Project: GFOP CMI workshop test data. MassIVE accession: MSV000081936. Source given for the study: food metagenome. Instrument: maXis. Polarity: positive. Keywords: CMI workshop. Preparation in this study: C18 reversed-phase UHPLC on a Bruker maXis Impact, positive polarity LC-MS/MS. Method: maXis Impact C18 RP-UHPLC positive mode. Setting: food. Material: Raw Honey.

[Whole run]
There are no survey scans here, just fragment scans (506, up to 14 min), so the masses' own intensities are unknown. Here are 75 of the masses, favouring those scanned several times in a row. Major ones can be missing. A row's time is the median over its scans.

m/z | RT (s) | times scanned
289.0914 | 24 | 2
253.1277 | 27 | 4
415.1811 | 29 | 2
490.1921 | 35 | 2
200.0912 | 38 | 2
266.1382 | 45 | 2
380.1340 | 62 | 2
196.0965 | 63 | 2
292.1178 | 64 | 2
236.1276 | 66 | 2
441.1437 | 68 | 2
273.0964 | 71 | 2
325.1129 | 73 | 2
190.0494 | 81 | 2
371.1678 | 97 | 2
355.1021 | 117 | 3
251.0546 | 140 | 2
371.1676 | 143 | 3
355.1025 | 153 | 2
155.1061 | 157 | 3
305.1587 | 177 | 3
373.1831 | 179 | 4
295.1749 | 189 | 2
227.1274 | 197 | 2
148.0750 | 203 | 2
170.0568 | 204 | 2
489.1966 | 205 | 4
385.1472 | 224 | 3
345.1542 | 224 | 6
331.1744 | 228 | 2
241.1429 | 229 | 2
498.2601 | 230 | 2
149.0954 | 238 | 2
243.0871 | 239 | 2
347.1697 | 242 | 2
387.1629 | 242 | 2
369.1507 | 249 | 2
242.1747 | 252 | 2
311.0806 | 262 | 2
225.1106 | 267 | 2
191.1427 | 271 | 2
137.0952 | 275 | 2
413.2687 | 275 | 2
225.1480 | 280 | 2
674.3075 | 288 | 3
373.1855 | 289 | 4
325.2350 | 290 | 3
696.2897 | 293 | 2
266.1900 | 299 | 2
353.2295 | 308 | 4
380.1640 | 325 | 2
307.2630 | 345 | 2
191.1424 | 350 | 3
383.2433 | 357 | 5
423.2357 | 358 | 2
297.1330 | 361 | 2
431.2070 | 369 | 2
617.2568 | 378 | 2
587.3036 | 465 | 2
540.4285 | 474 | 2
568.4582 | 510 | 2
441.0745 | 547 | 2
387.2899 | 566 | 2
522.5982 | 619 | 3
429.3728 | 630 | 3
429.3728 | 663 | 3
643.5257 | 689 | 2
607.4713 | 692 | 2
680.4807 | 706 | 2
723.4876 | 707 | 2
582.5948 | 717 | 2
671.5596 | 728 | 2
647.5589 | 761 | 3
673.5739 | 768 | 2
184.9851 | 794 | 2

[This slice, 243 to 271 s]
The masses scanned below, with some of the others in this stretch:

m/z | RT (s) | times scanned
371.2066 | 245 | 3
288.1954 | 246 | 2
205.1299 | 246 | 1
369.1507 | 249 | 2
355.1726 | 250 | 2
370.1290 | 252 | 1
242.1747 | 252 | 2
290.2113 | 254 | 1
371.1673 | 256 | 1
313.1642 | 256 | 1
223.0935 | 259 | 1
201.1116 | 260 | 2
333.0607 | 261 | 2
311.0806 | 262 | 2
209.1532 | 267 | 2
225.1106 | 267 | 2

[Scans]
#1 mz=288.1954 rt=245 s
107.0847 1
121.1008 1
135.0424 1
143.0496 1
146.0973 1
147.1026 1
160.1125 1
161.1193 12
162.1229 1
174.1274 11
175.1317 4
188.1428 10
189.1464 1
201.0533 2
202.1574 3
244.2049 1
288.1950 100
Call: Ion formula probably C18H26NO2+. Estimated probability 0.80.
Peak formulas, by exact mass: 107.0847 C8H11+ (C10H15NO2 lost); 121.1008 C9H13+ (C9H13NO2 lost); 147.1026 C10H13N+•; 161.1193 C11H15N+•; 174.1274 C12H16N+ (C6H10O2 lost); 188.1428 C13H18N+ (C5H8O2 lost); 202.1574 C14H20N+ (C4H6O2 lost); 244.2049 C17H26N+ (CO2 lost); 288.1950 precursor

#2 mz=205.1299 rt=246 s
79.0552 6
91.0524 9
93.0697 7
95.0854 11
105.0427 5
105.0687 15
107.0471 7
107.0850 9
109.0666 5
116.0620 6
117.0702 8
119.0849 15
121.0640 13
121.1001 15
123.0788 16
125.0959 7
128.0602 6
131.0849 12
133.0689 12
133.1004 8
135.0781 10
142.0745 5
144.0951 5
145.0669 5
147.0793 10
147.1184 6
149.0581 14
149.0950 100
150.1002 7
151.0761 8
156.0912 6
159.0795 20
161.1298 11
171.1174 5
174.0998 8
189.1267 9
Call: By mass alone: 125.0959 C8H13O+, 121.1001 C9H13+, 107.0850 C8H11+, 95.0854 C7H11+, 93.0697 C7H9+.

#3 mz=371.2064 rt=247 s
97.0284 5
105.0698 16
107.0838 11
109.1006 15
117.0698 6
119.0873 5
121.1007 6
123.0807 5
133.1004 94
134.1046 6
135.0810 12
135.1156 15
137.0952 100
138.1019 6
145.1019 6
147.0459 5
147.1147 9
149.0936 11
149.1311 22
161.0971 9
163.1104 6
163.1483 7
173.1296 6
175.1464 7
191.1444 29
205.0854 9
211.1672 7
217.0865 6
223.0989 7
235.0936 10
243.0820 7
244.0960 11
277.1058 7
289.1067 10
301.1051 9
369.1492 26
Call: Composition C19H31O7+; not identified further. Estimated probability 1.00.
Peak formulas, by exact mass: 97.0284 C5H5O2+; 105.0698 C8H9+; 109.1006 C8H13+; 117.0698 C9H9+; 121.1007 C9H13+; 123.0807 C8H11O+; 133.1004 C10H13+; 135.1156 C10H15+; 137.0952 C9H13O+; 149.1311 C11H17+; 163.1104 C11H15O+; 163.1483 C12H19+; 175.1464 C13H19+ (C6H12O7 lost); 211.1672 C13H23O2+ (C6H8O5 lost)

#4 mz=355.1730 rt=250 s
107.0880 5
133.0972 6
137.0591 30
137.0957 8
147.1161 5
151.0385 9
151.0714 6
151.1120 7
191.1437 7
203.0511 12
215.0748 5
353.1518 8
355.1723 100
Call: Ion formula probably C18H27O7+. Possibly formed in the source. Estimated probability 0.89.
Peak formulas, by exact mass: 137.0591 C8H9O2+; 137.0957 C9H13O+; 147.1161 C11H15+; 151.0385 C8H7O3+; 151.1120 C10H15O+; 355.1723 precursor

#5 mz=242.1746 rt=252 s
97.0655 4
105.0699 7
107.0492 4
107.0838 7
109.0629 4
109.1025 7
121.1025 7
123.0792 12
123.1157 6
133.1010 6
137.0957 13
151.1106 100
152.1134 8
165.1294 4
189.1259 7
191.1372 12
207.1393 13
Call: C13H24NO3+; most likely C13H20O3 as [M+NH4]+. No structure assigned. Estimated probability 0.90.
Peak formulas, by exact mass: 105.0699 C8H9+; 107.0492 C7H7O+; 123.0792 C8H11O+ (C5H13NO2 lost); 123.1157 C9H15+ (C4H9NO3 lost); 133.1010 C10H13+; 137.0957 C9H13O+ (C4H11NO2 lost); 151.1106 C10H15O+ (C3H9NO2 lost); 189.1259 C13H17O+ (2 H2O + NH3 lost)

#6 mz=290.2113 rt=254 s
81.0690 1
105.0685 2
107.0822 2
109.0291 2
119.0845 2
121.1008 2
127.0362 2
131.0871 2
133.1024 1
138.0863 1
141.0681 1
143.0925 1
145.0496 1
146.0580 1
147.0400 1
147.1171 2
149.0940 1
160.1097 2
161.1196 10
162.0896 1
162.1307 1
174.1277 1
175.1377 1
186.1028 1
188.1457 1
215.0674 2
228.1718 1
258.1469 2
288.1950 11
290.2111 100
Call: Ion formula probably C18H28NO2+.

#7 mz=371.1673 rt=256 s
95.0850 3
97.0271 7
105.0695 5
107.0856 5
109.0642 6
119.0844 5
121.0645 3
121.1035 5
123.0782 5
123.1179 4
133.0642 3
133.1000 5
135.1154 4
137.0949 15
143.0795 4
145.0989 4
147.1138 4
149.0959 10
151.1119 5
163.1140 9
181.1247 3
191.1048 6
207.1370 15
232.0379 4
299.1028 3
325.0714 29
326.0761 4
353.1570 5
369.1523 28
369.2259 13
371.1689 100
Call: Losses from the precursor: H2O to 353.1570, C6H12O6 to 191.1048. By mass alone: 151.1119 C10H15O+, 149.0959 C10H13O+, 135.1154 C10H15+, 133.1000 C10H13+, 121.0645 C8H9O+, 119.0844 C9H11+, 107.0856 C8H11+, 105.0695 C8H9+, 95.0850 C7H11+.

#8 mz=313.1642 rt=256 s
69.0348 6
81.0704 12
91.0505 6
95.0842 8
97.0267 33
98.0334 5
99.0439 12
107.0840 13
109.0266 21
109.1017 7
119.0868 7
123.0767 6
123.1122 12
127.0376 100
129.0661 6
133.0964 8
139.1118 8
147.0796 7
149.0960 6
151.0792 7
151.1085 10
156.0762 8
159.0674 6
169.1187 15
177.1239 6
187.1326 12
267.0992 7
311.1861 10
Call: C16H25O6+; most likely C16H24O6 as [M+H]+. No structure assigned. Estimated probability 0.77.
Peak formulas, by exact mass: 81.0704 C6H9+; 95.0842 C7H11+; 99.0439 C5H7O2+; 109.1017 C8H13+; 127.0376 C6H7O3+ (C10H18O3 lost); 139.1118 C9H15O+ (C7H10O5 lost); 147.0796 C10H11O+ (C6H14O5 lost); 149.0960 C10H13O+ (C6H12O5 lost); 187.1326 C10H19O3+ (C6H6O3 lost)

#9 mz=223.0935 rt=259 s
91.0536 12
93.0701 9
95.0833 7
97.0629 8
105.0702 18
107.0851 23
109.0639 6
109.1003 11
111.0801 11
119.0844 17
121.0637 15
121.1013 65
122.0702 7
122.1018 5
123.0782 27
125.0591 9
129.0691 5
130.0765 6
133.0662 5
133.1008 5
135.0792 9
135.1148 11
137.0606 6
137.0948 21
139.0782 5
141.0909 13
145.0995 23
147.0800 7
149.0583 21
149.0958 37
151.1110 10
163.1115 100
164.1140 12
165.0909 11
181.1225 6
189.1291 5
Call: C10H16NaO4+; most likely C10H16O4 as [M+Na]+. No structure assigned. Another ion of the same compound would help confirm this. Estimated probability 0.84.
Peak formulas, by exact mass: 91.0536 C7H7+; 93.0701 C7H9+ (C3H7NaO4 lost); 97.0629 C4H10NaO+ (C6H6O3 lost); 105.0702 C8H9+; 107.0851 C8H11+ (C2H5NaO4 lost); 109.0639 C7H9O+ (C3H7NaO3 lost); 109.1003 C8H13+ (C2H3NaO4 lost); 111.0801 C7H11O+ (C3H5NaO3 lost); 119.0844 C9H11+; 121.0637 C8H9O+; 121.1013 C9H13+ (CH3NaO4 lost); 123.0782 C6H12NaO+ (C4H4O3 lost); 125.0591 C7H9O2+ (C3H7NaO2 lost); 129.0691 C10H9+; 135.0792 C9H11O+; 137.0948 C9H13O+ (CH3NaO3 lost); 141.0909 C8H13O2+ (C2H3NaO2 lost); 147.0800 C10H11O+; 149.0583 C9H9O2+; 149.0958 C10H13O+; 165.0909 C10H13O2+

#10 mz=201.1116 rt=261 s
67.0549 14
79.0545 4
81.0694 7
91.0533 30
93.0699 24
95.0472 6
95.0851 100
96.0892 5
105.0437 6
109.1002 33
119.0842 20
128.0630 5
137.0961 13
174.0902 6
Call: Elutes with scan 9, and the two masses fit one molecule, C10H16O4, as [M+Na]+ there and [M+H]+ here. So this ion is probably C10H17O4+.
Peak formulas, by exact mass: 67.0549 C5H7+ (C5H10O4 lost); 79.0545 C6H7+ (C4H10O4 lost); 81.0694 C6H9+ (C4H8O4 lost); 91.0533 C7H7+; 93.0699 C7H9+ (C3H8O4 lost); 95.0851 C7H11+ (C3H6O4 lost); 109.1002 C8H13+ (C2H4O4 lost); 119.0842 C9H11+; 137.0961 C9H13O+ (CH2O2 + H2O lost)

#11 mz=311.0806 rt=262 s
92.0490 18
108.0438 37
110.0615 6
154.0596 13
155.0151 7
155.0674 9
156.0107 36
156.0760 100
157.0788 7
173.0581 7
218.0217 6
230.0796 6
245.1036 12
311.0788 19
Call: [M+H]+ of C12H14N4O4S, probably Sulfadimethoxine, COc1cc(NS(=O)(=O)c2ccc(N)cc2)nc(OC)n1. Estimated probability 0.78. Class: Benzene and substituted derivatives.
Peak formulas, by exact mass: 92.0490 C6H6N+; 108.0438 C6H6NO+; 154.0596 C6H8N3O2+ (C6H7NO2S lost); 155.0151 C7H7O2S+ (C5H8N4O2 lost); 156.0107 C6H6NO2S+ (C6H9N3O2 lost); 156.0760 C6H10N3O2+ (C6H5NO2S lost); 218.0217 C6H8N3O4S+ (C6H7N lost); 245.1036 C12H13N4O2+ (H2O2S lost); 311.0788 precursor
Possible structures for C12H14N4O4S [M+H]+ (probability): Sulfadimethoxine, COc1cc(NS(=O)(=O)c2ccc(N)cc2)nc(OC)n1 (0.78); sulphamoprine, COc1cc(OC)nc(NS(=O)(=O)c2ccc(N)cc2)n1 (0.09); Sulfadoxine, COc1ncnc(NS(=O)(=O)c2ccc(N)cc2)c1OC (0.05); other (0.08)

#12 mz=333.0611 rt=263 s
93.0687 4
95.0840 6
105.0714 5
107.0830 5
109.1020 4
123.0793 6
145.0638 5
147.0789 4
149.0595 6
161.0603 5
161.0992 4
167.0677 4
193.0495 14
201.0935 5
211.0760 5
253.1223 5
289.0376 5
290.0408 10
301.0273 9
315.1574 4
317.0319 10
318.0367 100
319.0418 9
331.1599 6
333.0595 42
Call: Appears at about the same time as scan 11, and together they fit one molecule, C12H14N4O4S, as [M+H]+ there and [M+Na]+ here. [M+Na]+ of C12H14N4O4S; best candidate, uncertain: Sulfadimethoxine, COc1cc(NS(=O)(=O)c2ccc(N)cc2)nc(OC)n1. Estimated probability 0.69. Class: Benzene and substituted derivatives. Another ion of the same compound would help confirm this.
Peak formulas, by exact mass: 93.0687 C7H9+; 123.0793 C8H11O+; 145.0638 C10H9O+ (C2H5N4NaO3S lost); 147.0789 C10H11O+ (C2H3N4NaO3S lost); 149.0595 C9H9O2+ (C3H5N4NaO2S lost); 317.0319 C11H10N4NaO4S+ (CH4 lost); 318.0367 C11H11N4NaO4S+•; 333.0595 precursor

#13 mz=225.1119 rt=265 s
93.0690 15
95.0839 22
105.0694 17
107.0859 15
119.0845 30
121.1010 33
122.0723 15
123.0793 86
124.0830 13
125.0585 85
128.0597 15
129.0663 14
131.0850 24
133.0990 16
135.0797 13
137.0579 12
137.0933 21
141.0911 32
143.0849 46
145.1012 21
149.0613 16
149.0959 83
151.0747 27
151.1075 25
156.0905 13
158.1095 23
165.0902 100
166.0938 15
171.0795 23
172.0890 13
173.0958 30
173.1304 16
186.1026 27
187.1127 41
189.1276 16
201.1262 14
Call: C12H17O4+; most likely C12H16O4 as [M+H]+. No structure assigned. Estimated probability 0.82.
Peak formulas, by exact mass: 93.0690 C7H9+ (C5H8O4 lost); 105.0694 C8H9+ (C4H8O4 lost); 107.0859 C8H11+ (C4H6O4 lost); 119.0845 C9H11+ (C3H6O4 lost); 121.1010 C9H13+ (C3H4O4 lost); 122.0723 C8H10O+•; 123.0793 C8H11O+ (C4H6O3 lost); 125.0585 C7H9O2+ (C5H8O2 lost); 131.0850 C10H11+ (C2H6O4 lost); 135.0797 C9H11O+ (C3H6O3 lost); 141.0911 C8H13O2+ (C4H4O2 lost); 143.0849 C11H11+; 145.1012 C11H13+ (CH4O4 lost); 149.0959 C10H13O+ (C2H4O3 lost); 151.0747 C9H11O2+ (C3H6O2 lost); 165.0902 C10H13O2+ (C2H4O2 lost); 171.0795 C12H11O+ (3 H2O lost)

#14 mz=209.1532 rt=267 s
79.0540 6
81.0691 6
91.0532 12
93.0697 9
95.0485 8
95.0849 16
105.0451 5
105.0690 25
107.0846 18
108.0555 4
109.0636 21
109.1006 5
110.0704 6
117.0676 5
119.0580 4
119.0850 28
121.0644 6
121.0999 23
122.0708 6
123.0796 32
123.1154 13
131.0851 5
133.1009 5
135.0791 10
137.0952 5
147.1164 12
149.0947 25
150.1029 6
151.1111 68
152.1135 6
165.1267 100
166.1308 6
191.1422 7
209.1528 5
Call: Composition C13H21O2+; not identified further. Estimated probability 1.00.
Peak formulas, by exact mass: 79.0540 C6H7+ (C7H14O2 lost); 81.0691 C6H9+ (C7H12O2 lost); 91.0532 C7H7+ (C6H14O2 lost); 93.0697 C7H9+ (C6H12O2 lost); 95.0485 C6H7O+ (C7H14O lost); 95.0849 C7H11+ (C6H10O2 lost); 105.0690 C8H9+ (C5H12O2 lost); 107.0846 C8H11+ (C5H10O2 lost); 109.0636 C7H9O+ (C6H12O lost); 109.1006 C8H13+ (C5H8O2 lost); 119.0850 C9H11+ (C4H10O2 lost); 121.0644 C8H9O+ (C5H12O lost); 121.0999 C9H13+ (C4H8O2 lost); 123.0796 C8H11O+ (C5H10O lost); 123.1154 C9H15+ (C4H6O2 lost); 131.0851 C10H11+; 133.1009 C10H13+ (C3H8O2 lost); 135.0791 C9H11O+ (C4H10O lost); 137.0952 C9H13O+ (C4H8O lost); 147.1164 C11H15+ (C2H6O2 lost); 149.0947 C10H13O+ (C3H8O lost); 151.1111 C10H15O+ (C3H6O lost); 165.1267 C11H17O+ (C2H4O lost); 191.1422 C13H19O+ (H2O lost); 209.1528 precursor

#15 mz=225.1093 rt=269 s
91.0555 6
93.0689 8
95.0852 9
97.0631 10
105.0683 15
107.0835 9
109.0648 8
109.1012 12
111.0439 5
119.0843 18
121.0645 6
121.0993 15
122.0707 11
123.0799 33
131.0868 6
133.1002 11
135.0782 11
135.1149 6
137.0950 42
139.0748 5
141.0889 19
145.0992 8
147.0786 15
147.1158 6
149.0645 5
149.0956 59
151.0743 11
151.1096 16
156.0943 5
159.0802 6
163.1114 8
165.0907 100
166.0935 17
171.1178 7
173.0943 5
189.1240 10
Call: Ion formula probably C10H18NaO4+. Estimated probability 0.75.
Peak formulas, by exact mass: 93.0689 C7H9+; 95.0852 C7H11+ (C3H7NaO4 lost); 109.0648 C7H9O+; 109.1012 C8H13+ (C2H5NaO4 lost); 111.0439 C6H7O2+; 119.0843 C9H11+; 121.0645 C8H9O+; 123.0799 C8H11O+; 133.1002 C10H13+; 135.0782 C7H12NaO+ (C3H6O3 lost); 137.0950 C9H13O+; 139.0748 C8H11O2+; 141.0889 C6H14NaO2+ (C4H4O2 lost); 149.0956 C10H13O+; 151.0743 C9H11O2+; 151.1096 C8H16NaO+ (C2H2O3 lost); 165.0907 C10H13O2+

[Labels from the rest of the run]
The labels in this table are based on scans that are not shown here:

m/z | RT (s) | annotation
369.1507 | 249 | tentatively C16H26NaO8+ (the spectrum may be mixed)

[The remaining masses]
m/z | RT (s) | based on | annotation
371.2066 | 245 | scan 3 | C19H31O7+
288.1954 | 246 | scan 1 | tentatively C18H26NO2+
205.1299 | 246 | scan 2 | unknown
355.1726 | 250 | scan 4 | tentatively C18H27O7+
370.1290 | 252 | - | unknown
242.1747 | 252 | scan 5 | probably C13H20O3 [M+NH4]+
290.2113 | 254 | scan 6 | tentatively C18H28NO2+
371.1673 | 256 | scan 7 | unknown
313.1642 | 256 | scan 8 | probably C16H24O6 [M+H]+
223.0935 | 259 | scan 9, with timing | probably [M+Na]+ of the molecule that gives 201.1116 (C10H16O4)
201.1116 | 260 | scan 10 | probably C10H16O4 [M+H]+
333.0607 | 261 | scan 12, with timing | probably [M+Na]+ of the molecule that gives 311.0806 (likely Sulfadimethoxine), often an added standard
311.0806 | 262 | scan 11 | likely Sulfadimethoxine, C12H14N4O4S [M+H]+, often an added standard
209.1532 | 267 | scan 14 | C13H21O2+
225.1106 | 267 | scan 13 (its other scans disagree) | probably C12H16O4 [M+H]+

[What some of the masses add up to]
- At 260 s, 2 masses probably come from one molecule, C10H16O4: 201.1116 [M+H]+ and 223.0935 [M+Na]+.
- At 262 s, 2 masses probably come from one molecule, likely Sulfadimethoxine (C12H14N4O4S), often an added standard: 311.0806 [M+H]+ and 333.0607 [M+Na]+.